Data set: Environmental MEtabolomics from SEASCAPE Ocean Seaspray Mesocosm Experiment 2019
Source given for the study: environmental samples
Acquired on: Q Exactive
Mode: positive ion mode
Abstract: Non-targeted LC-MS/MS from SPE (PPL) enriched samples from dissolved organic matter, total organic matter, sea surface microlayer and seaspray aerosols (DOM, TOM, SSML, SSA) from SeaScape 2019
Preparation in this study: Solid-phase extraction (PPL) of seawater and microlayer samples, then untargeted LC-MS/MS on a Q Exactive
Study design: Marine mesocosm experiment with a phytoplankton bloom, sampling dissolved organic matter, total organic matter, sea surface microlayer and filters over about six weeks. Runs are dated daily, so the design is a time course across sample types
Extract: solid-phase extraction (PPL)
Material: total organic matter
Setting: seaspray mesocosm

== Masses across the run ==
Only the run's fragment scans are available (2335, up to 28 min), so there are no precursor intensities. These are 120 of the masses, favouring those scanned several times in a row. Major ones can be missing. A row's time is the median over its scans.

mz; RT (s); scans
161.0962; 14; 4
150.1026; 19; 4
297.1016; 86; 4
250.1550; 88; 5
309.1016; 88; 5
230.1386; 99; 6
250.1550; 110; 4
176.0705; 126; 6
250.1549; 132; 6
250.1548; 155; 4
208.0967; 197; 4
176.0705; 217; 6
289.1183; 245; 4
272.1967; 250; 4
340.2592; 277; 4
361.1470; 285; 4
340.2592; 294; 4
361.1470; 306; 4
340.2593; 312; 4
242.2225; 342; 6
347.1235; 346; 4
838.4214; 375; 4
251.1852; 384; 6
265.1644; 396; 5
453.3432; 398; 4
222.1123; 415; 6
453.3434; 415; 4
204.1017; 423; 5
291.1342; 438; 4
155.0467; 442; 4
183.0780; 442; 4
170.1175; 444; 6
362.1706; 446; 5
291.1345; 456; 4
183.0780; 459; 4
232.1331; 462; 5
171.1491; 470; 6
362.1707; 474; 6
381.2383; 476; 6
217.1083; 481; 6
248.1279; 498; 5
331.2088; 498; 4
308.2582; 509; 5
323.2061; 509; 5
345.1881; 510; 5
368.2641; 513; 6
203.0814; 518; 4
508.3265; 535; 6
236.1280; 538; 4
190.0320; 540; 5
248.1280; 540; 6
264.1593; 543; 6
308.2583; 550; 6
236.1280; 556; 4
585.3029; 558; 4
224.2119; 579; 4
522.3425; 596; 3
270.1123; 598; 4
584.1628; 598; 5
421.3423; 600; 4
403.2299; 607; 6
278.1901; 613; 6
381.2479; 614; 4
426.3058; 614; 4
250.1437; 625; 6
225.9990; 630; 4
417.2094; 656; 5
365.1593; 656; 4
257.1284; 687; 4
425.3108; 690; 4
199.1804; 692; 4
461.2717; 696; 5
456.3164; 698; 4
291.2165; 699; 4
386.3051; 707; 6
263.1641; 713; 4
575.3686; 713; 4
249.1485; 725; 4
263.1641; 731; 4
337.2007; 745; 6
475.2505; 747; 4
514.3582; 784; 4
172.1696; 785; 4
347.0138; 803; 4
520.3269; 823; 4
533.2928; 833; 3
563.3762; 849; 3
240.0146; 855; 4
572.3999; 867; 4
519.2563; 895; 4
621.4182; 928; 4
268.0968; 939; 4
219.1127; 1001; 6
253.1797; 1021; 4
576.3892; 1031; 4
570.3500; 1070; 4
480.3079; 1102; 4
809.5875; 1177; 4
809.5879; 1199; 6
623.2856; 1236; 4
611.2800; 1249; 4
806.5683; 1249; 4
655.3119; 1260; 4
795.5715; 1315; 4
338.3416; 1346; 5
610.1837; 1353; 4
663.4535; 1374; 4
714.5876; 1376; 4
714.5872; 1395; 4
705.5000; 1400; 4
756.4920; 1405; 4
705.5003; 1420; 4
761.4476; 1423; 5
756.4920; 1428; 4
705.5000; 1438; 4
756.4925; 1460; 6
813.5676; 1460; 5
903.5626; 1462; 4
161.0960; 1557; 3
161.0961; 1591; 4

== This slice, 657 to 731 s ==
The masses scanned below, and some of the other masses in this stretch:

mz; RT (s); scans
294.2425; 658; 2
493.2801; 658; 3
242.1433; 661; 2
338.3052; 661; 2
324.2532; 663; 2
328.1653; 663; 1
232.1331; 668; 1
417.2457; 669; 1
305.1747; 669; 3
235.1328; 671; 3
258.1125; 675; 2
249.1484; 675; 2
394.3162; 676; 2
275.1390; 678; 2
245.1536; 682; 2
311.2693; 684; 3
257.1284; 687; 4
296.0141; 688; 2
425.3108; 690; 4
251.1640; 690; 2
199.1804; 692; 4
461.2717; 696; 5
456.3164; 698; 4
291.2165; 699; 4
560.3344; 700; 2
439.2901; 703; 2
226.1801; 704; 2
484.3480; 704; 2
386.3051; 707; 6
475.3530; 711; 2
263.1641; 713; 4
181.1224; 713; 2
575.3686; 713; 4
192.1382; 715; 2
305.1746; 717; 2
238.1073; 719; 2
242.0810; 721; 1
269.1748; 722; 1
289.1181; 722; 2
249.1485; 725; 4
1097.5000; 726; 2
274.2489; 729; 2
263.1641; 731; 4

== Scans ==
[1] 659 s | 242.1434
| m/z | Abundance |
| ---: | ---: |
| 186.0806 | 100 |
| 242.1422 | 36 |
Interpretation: Best structure, with high confidence: Terbutryn, CCNc1nc(NC(C)(C)C)nc(SC)n1 (C10H19N5S, [M+H]+). Likely class: Triazines.
Fragment ions: m/z 242.1422 C10H20N5S+ (precursor); m/z 186.0806 C6H12N5S+ (piece *Nc1nc(NCC)nc(SC)n1)
Candidates for C10H19N5S [M+H]+, with the chance of each: Terbutryn, CCNc1nc(NC(C)(C)C)nc(SC)n1 0.95; none of these 0.05

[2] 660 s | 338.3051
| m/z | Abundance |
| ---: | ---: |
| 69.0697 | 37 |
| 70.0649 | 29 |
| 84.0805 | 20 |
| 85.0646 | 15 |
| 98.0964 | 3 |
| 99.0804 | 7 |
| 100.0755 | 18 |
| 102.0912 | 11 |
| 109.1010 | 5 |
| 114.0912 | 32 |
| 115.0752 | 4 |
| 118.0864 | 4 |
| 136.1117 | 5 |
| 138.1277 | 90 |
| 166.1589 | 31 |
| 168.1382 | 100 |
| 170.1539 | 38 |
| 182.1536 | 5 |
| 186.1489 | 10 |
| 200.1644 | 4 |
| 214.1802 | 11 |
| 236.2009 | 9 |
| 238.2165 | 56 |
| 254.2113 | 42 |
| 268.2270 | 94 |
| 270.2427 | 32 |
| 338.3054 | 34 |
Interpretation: Composition C21H40NO2+; not identified further.
Fragment ions: m/z 338.3054 C21H40NO2+ (precursor); m/z 270.2427 C16H32NO2+ (C5H8 lost); m/z 268.2270 C16H30NO2+ (C5H10 lost); m/z 254.2113 C15H28NO2+ (C6H12 lost); m/z 238.2165 C15H28NO+ (C6H12O lost); m/z 236.2009 C15H26NO+ (C6H14O lost); m/z 214.1802 C12H24NO2+ (C9H16 lost); m/z 186.1489 C10H20NO2+ (C11H20 lost); m/z 182.1536 C11H20NO+ (C10H20O lost); m/z 170.1539 C10H20NO+ (C11H20O lost); m/z 168.1382 C10H18NO+ (C11H22O lost); m/z 166.1589 C11H20N+ (C10H20O2 lost); m/z 138.1277 C9H16N+; m/z 136.1117 C9H14N+; m/z 114.0912 C6H12NO+; m/z 109.1010 C8H13+; m/z 102.0912 C5H12NO+; m/z 100.0755 C5H10NO+; m/z 99.0804 C6H11O+; m/z 85.0646 C5H9O+; m/z 84.0805 C5H10N+; m/z 70.0649 C4H8N+; m/z 69.0697 C5H9+

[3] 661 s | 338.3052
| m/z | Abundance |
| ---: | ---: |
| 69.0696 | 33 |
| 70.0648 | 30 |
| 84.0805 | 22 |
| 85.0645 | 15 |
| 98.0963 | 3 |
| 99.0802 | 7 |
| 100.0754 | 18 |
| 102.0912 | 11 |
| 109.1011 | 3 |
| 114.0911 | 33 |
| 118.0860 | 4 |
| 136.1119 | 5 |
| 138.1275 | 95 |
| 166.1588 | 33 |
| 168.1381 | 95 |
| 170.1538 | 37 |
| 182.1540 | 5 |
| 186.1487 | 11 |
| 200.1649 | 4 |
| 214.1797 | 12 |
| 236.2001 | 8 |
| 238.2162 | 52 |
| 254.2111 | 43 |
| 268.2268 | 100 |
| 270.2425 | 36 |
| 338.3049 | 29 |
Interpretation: Composition C21H40NO2+; not identified further.
Fragment ions: m/z 338.3049 C21H40NO2+ (precursor); m/z 270.2425 C16H32NO2+ (C5H8 lost); m/z 268.2268 C16H30NO2+ (C5H10 lost); m/z 254.2111 C15H28NO2+ (C6H12 lost); m/z 238.2162 C15H28NO+ (C6H12O lost); m/z 236.2001 C15H26NO+ (C6H14O lost); m/z 214.1797 C12H24NO2+ (C9H16 lost); m/z 186.1487 C10H20NO2+ (C11H20 lost); m/z 182.1540 C11H20NO+ (C10H20O lost); m/z 170.1538 C10H20NO+ (C11H20O lost); m/z 168.1381 C10H18NO+ (C11H22O lost); m/z 166.1588 C11H20N+ (C10H20O2 lost); m/z 138.1275 C9H16N+; m/z 136.1119 C9H14N+; m/z 114.0911 C6H12NO+; m/z 102.0912 C5H12NO+; m/z 100.0754 C5H10NO+; m/z 99.0802 C6H11O+; m/z 85.0645 C5H9O+; m/z 84.0805 C5H10N+; m/z 70.0648 C4H8N+; m/z 69.0696 C5H9+

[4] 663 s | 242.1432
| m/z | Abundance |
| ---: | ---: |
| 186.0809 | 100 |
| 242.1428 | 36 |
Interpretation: Best structure, with high confidence: Terbutryn, CCNc1nc(NC(C)(C)C)nc(SC)n1 (C10H19N5S, [M+H]+). Likely class: Triazines.
Fragment ions: m/z 242.1428 C10H20N5S+ (precursor); m/z 186.0809 C6H12N5S+ (piece *Nc1nc(NCC)nc(SC)n1)
Candidates for C10H19N5S [M+H]+, with the chance of each: Terbutryn, CCNc1nc(NC(C)(C)C)nc(SC)n1 0.95; none of these 0.05

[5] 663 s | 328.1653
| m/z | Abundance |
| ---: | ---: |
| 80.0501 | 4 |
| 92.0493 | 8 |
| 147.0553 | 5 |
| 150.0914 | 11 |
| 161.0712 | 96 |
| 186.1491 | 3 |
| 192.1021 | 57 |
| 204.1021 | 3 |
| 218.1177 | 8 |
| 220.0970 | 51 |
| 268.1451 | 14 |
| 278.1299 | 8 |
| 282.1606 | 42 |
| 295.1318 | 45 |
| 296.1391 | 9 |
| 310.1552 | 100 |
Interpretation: C18H22N3O3+; most likely C18H21N3O3 as [M+H]+. No structure assigned.
Fragment ions: m/z 310.1552 C18H20N3O2+ (H2O lost); m/z 296.1391 C17H18N3O2+ (CH4O lost); m/z 295.1318 C17H17N3O2+•; m/z 282.1606 C17H20N3O+ (CH2O2 lost); m/z 268.1451 C16H18N3O+ (C2H4O2 lost); m/z 220.0970 C12H14NO3+ (C6H8N2 lost); m/z 218.1177 C13H16NO2+ (C5H6N2O lost); m/z 192.1021 C11H14NO2+ (C7H8N2O lost); m/z 161.0712 C9H9N2O+ (C9H13NO2 lost); m/z 150.0914 C9H12NO+ (C9H10N2O2 lost); m/z 147.0553 C8H7N2O+ (C10H15NO2 lost); m/z 92.0493 C6H6N+

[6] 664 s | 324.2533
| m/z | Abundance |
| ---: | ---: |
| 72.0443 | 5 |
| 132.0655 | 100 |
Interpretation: Tentative composition C19H34NO3+.
Fragment ions: m/z 132.0655 C5H10NO3+ (C14H24 lost); m/z 72.0443 C3H6NO+

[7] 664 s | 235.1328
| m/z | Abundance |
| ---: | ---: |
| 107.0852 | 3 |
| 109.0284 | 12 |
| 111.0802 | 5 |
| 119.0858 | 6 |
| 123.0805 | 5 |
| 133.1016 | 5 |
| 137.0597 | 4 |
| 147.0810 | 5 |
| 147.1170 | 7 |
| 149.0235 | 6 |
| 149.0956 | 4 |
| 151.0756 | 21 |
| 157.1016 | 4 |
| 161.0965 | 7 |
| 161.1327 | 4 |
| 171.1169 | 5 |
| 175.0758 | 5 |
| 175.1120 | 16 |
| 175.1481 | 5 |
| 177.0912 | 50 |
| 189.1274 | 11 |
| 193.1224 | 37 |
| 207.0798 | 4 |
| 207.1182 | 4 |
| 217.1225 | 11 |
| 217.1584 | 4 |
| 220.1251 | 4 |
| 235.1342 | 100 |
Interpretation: Composition C14H19O3+; not identified further.
Fragment ions: m/z 235.1342 C14H19O3+ (precursor); m/z 217.1225 C14H17O2+ (H2O lost); m/z 193.1224 C12H17O2+ (C2H2O lost); m/z 189.1274 C13H17O+ (CH2O2 lost); m/z 177.0912 C11H13O2+ (C3H6O lost); m/z 175.1120 C12H15O+ (C2H4O2 lost); m/z 175.0758 C11H11O2+ (C3H8O lost); m/z 171.1169 C13H15+ (CH2O2 + H2O lost); m/z 161.1327 C12H17+ (C2H2O3 lost); m/z 161.0965 C11H13O+ (C3H6O2 lost); m/z 157.1016 C12H13+ (C2H6O3 lost); m/z 151.0756 C9H11O2+ (C5H8O lost); m/z 149.0956 C10H13O+ (C4H6O2 lost); m/z 149.0235 C8H5O3+ (C6H14 lost); m/z 147.1170 C11H15+ (C3H4O3 lost); m/z 147.0810 C10H11O+ (C4H8O2 lost); m/z 137.0597 C8H9O2+ (C6H10O lost); m/z 133.1016 C10H13+ (C4H6O3 lost); m/z 123.0805 C8H11O+ (C6H8O2 lost); m/z 119.0858 C9H11+ (C5H8O3 lost); m/z 111.0802 C7H11O+ (C7H8O2 lost); m/z 109.0284 C6H5O2+ (C8H14O lost); m/z 107.0852 C8H11+ (C6H8O3 lost)

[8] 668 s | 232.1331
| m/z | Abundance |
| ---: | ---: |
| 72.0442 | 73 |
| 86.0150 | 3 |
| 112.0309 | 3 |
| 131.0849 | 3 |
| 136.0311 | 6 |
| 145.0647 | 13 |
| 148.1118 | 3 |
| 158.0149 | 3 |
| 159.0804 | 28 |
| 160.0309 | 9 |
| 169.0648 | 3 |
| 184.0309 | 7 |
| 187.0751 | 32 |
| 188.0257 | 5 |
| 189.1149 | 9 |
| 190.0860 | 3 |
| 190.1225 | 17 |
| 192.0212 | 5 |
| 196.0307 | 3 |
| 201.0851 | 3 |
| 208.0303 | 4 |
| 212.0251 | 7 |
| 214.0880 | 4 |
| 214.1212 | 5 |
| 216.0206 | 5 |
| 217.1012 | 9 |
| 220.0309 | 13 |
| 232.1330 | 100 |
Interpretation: Composition C14H18NO2+; not identified further.
Fragment ions: m/z 232.1330 C14H18NO2+ (precursor); m/z 190.1225 C12H16NO+ (C2H2O lost); m/z 189.1149 C12H15NO+•; m/z 187.0751 C12H11O2+ (C2H7N lost); m/z 159.0804 C11H11O+ (C3H7NO lost); m/z 148.1118 C10H14N+ (C4H4O2 lost); m/z 145.0647 C10H9O+ (C4H9NO lost); m/z 72.0442 C3H6NO+ (C11H12O lost)

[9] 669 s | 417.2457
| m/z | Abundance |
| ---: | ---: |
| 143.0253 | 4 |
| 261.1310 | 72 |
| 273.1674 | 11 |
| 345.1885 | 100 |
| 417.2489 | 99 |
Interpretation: Ranked ion formulas (unconfirmed): C19H38NaO8+ 0.61; C25H37O3S+ 0.32. If right, neutral C19H38O8, [M+Na]+. Assuming C19H38NaO8+: fragments: 345.1885 C15H30NaO7+, 273.1674 C12H26NaO5+, 261.1310 C10H22NaO6+.

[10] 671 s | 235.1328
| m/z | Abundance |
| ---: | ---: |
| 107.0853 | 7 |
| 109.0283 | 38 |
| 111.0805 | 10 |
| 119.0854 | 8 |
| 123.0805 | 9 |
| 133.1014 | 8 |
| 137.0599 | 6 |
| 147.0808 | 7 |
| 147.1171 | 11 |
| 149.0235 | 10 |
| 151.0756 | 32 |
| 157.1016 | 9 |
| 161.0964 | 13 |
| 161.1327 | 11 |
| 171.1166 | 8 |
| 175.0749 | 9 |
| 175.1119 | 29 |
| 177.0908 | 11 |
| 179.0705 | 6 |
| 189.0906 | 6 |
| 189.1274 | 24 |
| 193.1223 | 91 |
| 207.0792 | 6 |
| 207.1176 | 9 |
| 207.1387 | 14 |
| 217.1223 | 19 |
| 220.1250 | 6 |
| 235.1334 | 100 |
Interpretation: Composition C14H19O3+; not identified further.
Fragment ions: m/z 235.1334 C14H19O3+ (precursor); m/z 217.1223 C14H17O2+ (H2O lost); m/z 207.1387 C13H19O2+ (CO lost); m/z 193.1223 C12H17O2+ (C2H2O lost); m/z 189.1274 C13H17O+ (CH2O2 lost); m/z 189.0906 C12H13O2+ (C2H6O lost); m/z 179.0705 C10H11O3+ (C4H8 lost); m/z 177.0908 C11H13O2+ (C3H6O lost); m/z 175.1119 C12H15O+ (C2H4O2 lost); m/z 175.0749 C11H11O2+ (C3H8O lost); m/z 171.1166 C13H15+ (CH2O2 + H2O lost); m/z 161.1327 C12H17+ (C2H2O3 lost); m/z 161.0964 C11H13O+ (C3H6O2 lost); m/z 157.1016 C12H13+ (C2H6O3 lost); m/z 151.0756 C9H11O2+ (C5H8O lost); m/z 149.0235 C8H5O3+ (C6H14 lost); m/z 147.1171 C11H15+ (C3H4O3 lost); m/z 147.0808 C10H11O+ (C4H8O2 lost); m/z 137.0599 C8H9O2+ (C6H10O lost); m/z 133.1014 C10H13+ (C4H6O3 lost); m/z 123.0805 C8H11O+ (C6H8O2 lost); m/z 119.0854 C9H11+ (C5H8O3 lost); m/z 111.0805 C7H11O+ (C7H8O2 lost); m/z 109.0283 C6H5O2+ (C8H14O lost); m/z 107.0853 C8H11+ (C6H8O3 lost)

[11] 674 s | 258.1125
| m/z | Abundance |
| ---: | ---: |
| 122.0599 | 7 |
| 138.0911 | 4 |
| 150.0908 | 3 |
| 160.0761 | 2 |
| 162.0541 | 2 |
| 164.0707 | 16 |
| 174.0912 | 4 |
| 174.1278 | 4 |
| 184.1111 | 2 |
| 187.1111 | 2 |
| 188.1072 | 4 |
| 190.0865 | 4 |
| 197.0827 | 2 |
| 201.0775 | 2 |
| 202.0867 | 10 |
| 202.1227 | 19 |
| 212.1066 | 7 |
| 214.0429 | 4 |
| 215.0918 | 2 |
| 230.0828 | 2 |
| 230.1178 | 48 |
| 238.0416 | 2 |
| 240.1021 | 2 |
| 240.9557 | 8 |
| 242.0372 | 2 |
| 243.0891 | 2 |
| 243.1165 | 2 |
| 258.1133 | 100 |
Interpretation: Composition C15H16NO3+; not identified further.
Fragment ions: m/z 258.1133 C15H16NO3+ (precursor); m/z 240.1021 C15H14NO2+ (H2O lost); m/z 230.1178 C14H16NO2+ (CO lost); m/z 212.1066 C14H14NO+ (CH2O2 lost); m/z 202.1227 C13H16NO+ (C2O2 lost); m/z 202.0867 C12H12NO2+ (C3H4O lost); m/z 190.0865 C11H12NO2+ (C4H4O lost); m/z 188.1072 C12H14NO+ (C3H2O2 lost); m/z 184.1111 C13H14N+ (C2H2O3 lost); m/z 174.1278 C12H16N+ (C3O3 lost); m/z 174.0912 C11H12NO+ (C4H4O2 lost); m/z 164.0707 C9H10NO2+ (C6H6O lost); m/z 162.0541 C9H8NO2+ (C6H8O lost); m/z 160.0761 C10H10NO+ (C5H6O2 lost); m/z 150.0908 C9H12NO+ (C6H4O2 lost); m/z 138.0911 C8H12NO+ (C7H4O2 lost); m/z 122.0599 C7H8NO+ (C8H8O2 lost)

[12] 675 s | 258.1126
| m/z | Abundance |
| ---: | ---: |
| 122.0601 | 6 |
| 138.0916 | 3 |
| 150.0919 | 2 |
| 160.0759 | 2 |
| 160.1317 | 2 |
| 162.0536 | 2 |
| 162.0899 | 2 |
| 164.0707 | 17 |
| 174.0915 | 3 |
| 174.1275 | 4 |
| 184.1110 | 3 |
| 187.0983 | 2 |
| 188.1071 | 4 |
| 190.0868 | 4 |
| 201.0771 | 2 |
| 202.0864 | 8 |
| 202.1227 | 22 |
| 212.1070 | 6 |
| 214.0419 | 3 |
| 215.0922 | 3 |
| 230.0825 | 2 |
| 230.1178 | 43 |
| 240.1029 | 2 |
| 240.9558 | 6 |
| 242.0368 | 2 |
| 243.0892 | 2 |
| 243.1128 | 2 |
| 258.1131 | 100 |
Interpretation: Composition C15H16NO3+; not identified further.
Fragment ions: m/z 258.1131 C15H16NO3+ (precursor); m/z 230.1178 C14H16NO2+ (CO lost); m/z 212.1070 C14H14NO+ (CH2O2 lost); m/z 202.1227 C13H16NO+ (C2O2 lost); m/z 202.0864 C12H12NO2+ (C3H4O lost); m/z 190.0868 C11H12NO2+ (C4H4O lost); m/z 188.1071 C12H14NO+ (C3H2O2 lost); m/z 184.1110 C13H14N+ (C2H2O3 lost); m/z 174.1275 C12H16N+ (C3O3 lost); m/z 174.0915 C11H12NO+ (C4H4O2 lost); m/z 164.0707 C9H10NO2+ (C6H6O lost); m/z 160.0759 C10H10NO+ (C5H6O2 lost); m/z 150.0919 C9H12NO+ (C6H4O2 lost); m/z 138.0916 C8H12NO+ (C7H4O2 lost); m/z 122.0601 C7H8NO+ (C8H8O2 lost)

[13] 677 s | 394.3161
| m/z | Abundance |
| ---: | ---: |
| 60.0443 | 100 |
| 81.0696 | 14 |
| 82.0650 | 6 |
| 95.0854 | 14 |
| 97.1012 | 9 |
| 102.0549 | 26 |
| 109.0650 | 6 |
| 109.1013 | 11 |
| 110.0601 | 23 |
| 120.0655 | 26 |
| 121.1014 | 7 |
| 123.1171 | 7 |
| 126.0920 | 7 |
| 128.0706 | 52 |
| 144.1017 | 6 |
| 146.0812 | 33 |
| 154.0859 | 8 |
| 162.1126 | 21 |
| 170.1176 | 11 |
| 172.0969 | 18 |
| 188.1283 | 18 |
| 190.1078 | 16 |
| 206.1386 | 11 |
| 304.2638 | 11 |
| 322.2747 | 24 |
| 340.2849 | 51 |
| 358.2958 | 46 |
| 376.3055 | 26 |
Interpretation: Composition C20H44NO6+; not identified further.
Fragment ions: m/z 376.3055 C20H42NO5+ (H2O lost); m/z 358.2958 C20H40NO4+ (2 H2O lost); m/z 340.2849 C20H38NO3+ (3 H2O lost); m/z 322.2747 C20H36NO2+; m/z 304.2638 C20H34NO+; m/z 206.1386 C9H20NO4+ (C11H24O2 lost); m/z 190.1078 C8H16NO4+; m/z 188.1283 C9H18NO3+; m/z 172.0969 C8H14NO3+; m/z 170.1176 C9H16NO2+; m/z 162.1126 C7H16NO3+; m/z 154.0859 C8H12NO2+; m/z 146.0812 C6H12NO3+; m/z 144.1017 C7H14NO2+; m/z 128.0706 C6H10NO2+; m/z 126.0920 C7H12NO+; m/z 123.1171 C9H15+; m/z 121.1014 C9H13+; m/z 120.0655 C4H10NO3+; m/z 110.0601 C6H8NO+; m/z 109.1013 C8H13+; m/z 109.0650 C7H9O+; m/z 102.0549 C4H8NO2+; m/z 97.1012 C7H13+; m/z 95.0854 C7H11+; m/z 82.0650 C5H8N+; m/z 81.0696 C6H9+; m/z 60.0443 C2H6NO+

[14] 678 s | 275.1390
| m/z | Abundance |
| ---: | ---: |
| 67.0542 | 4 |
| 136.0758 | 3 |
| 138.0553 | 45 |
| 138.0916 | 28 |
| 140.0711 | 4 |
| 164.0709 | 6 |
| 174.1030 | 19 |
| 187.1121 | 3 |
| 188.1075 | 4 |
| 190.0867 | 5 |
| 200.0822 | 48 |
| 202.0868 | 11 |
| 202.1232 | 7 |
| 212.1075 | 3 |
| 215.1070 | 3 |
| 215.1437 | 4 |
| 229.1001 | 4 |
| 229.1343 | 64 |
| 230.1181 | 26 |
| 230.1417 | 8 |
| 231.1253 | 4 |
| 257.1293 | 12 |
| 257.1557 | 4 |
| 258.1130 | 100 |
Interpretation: Composition C15H19N2O3+; not identified further.
Fragment ions: m/z 258.1130 C15H16NO3+ (NH3 lost); m/z 257.1293 C15H17N2O2+ (H2O lost); m/z 230.1181 C14H16NO2+ (CH3NO lost); m/z 229.1343 C14H17N2O+ (CH2O2 lost); m/z 202.1232 C13H16NO+ (C2H3NO2 lost); m/z 200.0822 C13H12O2+•; m/z 190.0867 C11H12NO2+ (C4H7NO lost); m/z 174.1030 C12H14O+•; m/z 164.0709 C9H10NO2+ (C6H9NO lost); m/z 138.0916 C8H12NO+ (C7H7NO2 lost); m/z 138.0553 C7H8NO2+ (C8H11NO lost)

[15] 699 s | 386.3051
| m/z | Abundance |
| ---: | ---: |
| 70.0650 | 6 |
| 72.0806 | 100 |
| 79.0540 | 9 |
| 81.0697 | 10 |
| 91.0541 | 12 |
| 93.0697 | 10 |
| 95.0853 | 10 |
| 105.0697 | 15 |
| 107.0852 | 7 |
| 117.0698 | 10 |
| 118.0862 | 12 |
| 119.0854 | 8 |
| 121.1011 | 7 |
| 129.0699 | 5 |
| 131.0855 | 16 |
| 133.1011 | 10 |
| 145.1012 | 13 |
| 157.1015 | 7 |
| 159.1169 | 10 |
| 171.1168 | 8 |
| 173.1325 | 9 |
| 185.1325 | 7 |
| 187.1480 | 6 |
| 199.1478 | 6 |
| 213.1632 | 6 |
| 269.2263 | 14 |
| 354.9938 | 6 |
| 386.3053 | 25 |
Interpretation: Composition C25H40NO2+; not identified further.
Fragment ions: m/z 386.3053 C25H40NO2+ (precursor); m/z 269.2263 C20H29+ (C5H11NO2 lost); m/z 213.1632 C16H21+ (C9H19NO2 lost); m/z 199.1478 C15H19+ (C10H21NO2 lost); m/z 187.1480 C14H19+ (C11H21NO2 lost); m/z 185.1325 C14H17+; m/z 173.1325 C13H17+; m/z 171.1168 C13H15+; m/z 159.1169 C12H15+; m/z 157.1015 C12H13+; m/z 145.1012 C11H13+; m/z 133.1011 C10H13+; m/z 131.0855 C10H11+; m/z 129.0699 C10H9+; m/z 121.1011 C9H13+; m/z 119.0854 C9H11+; m/z 118.0862 C5H12NO2+; m/z 117.0698 C9H9+; m/z 107.0852 C8H11+; m/z 105.0697 C8H9+; m/z 95.0853 C7H11+; m/z 93.0697 C7H9+; m/z 91.0541 C7H7+; m/z 81.0697 C6H9+; m/z 79.0540 C6H7+; m/z 72.0806 C4H10N+; m/z 70.0650 C4H8N+

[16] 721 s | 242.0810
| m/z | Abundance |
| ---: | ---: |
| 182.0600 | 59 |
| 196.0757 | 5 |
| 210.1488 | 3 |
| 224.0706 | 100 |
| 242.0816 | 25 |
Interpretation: C14H12NO3+; most likely C14H11NO3 as [M+H]+. No structure assigned.
Fragment ions: m/z 242.0816 C14H12NO3+ (precursor); m/z 224.0706 C14H10NO2+ (H2O lost); m/z 196.0757 C13H10NO+ (CH2O2 lost); m/z 182.0600 C12H8NO+ (C2H4O2 lost)

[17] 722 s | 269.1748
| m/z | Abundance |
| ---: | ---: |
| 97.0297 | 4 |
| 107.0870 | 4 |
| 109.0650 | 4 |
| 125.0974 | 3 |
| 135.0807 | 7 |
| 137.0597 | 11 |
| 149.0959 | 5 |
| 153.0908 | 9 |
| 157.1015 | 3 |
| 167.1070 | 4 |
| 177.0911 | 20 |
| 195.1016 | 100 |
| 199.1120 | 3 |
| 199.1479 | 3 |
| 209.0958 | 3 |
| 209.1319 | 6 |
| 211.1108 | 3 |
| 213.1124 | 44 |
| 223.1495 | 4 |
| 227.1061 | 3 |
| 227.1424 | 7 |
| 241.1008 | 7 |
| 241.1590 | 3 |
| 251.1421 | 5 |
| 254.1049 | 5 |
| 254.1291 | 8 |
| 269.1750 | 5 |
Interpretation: C15H25O4+; most likely C15H24O4 as [M+H]+. No structure assigned.
Fragment ions: m/z 269.1750 C15H25O4+ (precursor); m/z 213.1124 C11H17O4+ (C4H8 lost); m/z 195.1016 C11H15O3+ (C4H10O lost); m/z 153.0908 C9H13O2+ (C6H12O2 lost); m/z 149.0959 C10H13O+ (C5H12O3 lost); m/z 137.0597 C8H9O2+ (C7H16O2 lost); m/z 135.0807 C9H11O+ (C6H14O3 lost); m/z 109.0650 C7H9O+ (C8H16O3 lost)

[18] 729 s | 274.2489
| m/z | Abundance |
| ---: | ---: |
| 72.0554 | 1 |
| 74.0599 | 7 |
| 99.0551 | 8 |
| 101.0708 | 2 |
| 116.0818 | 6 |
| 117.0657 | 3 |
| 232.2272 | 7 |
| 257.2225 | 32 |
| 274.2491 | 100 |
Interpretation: C14H32N3O2+; most likely C14H31N3O2 as [M+H]+. No structure assigned.
Fragment ions: m/z 274.2491 C14H32N3O2+ (precursor); m/z 257.2225 C14H29N2O2+ (NH3 lost); m/z 232.2272 C13H30NO2+ (CH2N2 lost); m/z 117.0657 C4H9N2O2+ (C10H23N lost); m/z 116.0818 C4H10N3O+ (C10H22O lost); m/z 101.0708 C4H9N2O+ (C10H23NO lost); m/z 99.0551 C4H7N2O+; m/z 74.0599 C3H8NO+
Candidates for C14H31N3O2 [M+H]+, with the chance of each: 2-(3-decoxy-2-hydroxypropyl)guanidine, CCCCCCCCCCOCC(O)CN=C(N)N 0.48; none of these 0.52

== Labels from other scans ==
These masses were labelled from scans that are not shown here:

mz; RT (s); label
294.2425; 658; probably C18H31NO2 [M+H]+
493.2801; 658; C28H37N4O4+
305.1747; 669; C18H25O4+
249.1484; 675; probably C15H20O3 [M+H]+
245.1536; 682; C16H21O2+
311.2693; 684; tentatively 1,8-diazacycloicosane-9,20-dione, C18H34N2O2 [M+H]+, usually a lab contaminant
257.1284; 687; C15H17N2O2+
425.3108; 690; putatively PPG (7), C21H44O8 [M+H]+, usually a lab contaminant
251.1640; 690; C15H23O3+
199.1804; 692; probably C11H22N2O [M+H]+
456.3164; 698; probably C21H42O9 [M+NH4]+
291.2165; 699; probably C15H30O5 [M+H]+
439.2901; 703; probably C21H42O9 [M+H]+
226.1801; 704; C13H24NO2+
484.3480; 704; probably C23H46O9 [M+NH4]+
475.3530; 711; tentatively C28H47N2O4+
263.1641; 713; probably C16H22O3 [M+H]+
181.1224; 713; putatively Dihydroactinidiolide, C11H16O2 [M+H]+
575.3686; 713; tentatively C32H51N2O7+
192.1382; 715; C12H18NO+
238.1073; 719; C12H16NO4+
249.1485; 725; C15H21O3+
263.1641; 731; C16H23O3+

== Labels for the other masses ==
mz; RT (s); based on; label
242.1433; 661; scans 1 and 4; Terbutryn, C10H19N5S [M+H]+
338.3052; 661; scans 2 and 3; C21H40NO2+
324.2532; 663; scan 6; tentatively C19H34NO3+
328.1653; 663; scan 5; probably C18H21N3O3 [M+H]+
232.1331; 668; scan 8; C14H18NO2+
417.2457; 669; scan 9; unknown
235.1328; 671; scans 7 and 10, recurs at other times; C14H19O3+ (perhaps background, or a peak's tail)
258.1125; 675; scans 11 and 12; C15H16NO3+
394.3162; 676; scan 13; C20H44NO6+
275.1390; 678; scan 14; C15H19N2O3+
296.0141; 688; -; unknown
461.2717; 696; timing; probably [M+Na]+ of the molecule that gives 456.3164 (C21H42O9)
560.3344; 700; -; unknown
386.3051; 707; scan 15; C25H40NO2+
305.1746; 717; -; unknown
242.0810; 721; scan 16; probably C14H11NO3 [M+H]+
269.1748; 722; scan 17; probably C15H24O4 [M+H]+
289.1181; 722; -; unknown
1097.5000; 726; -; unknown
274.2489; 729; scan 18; probably C14H31N3O2 [M+H]+

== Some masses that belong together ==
- At 698 s, 2 masses probably come from one molecule, C21H42O9: 456.3164 [M+NH4]+ and 461.2717 [M+Na]+.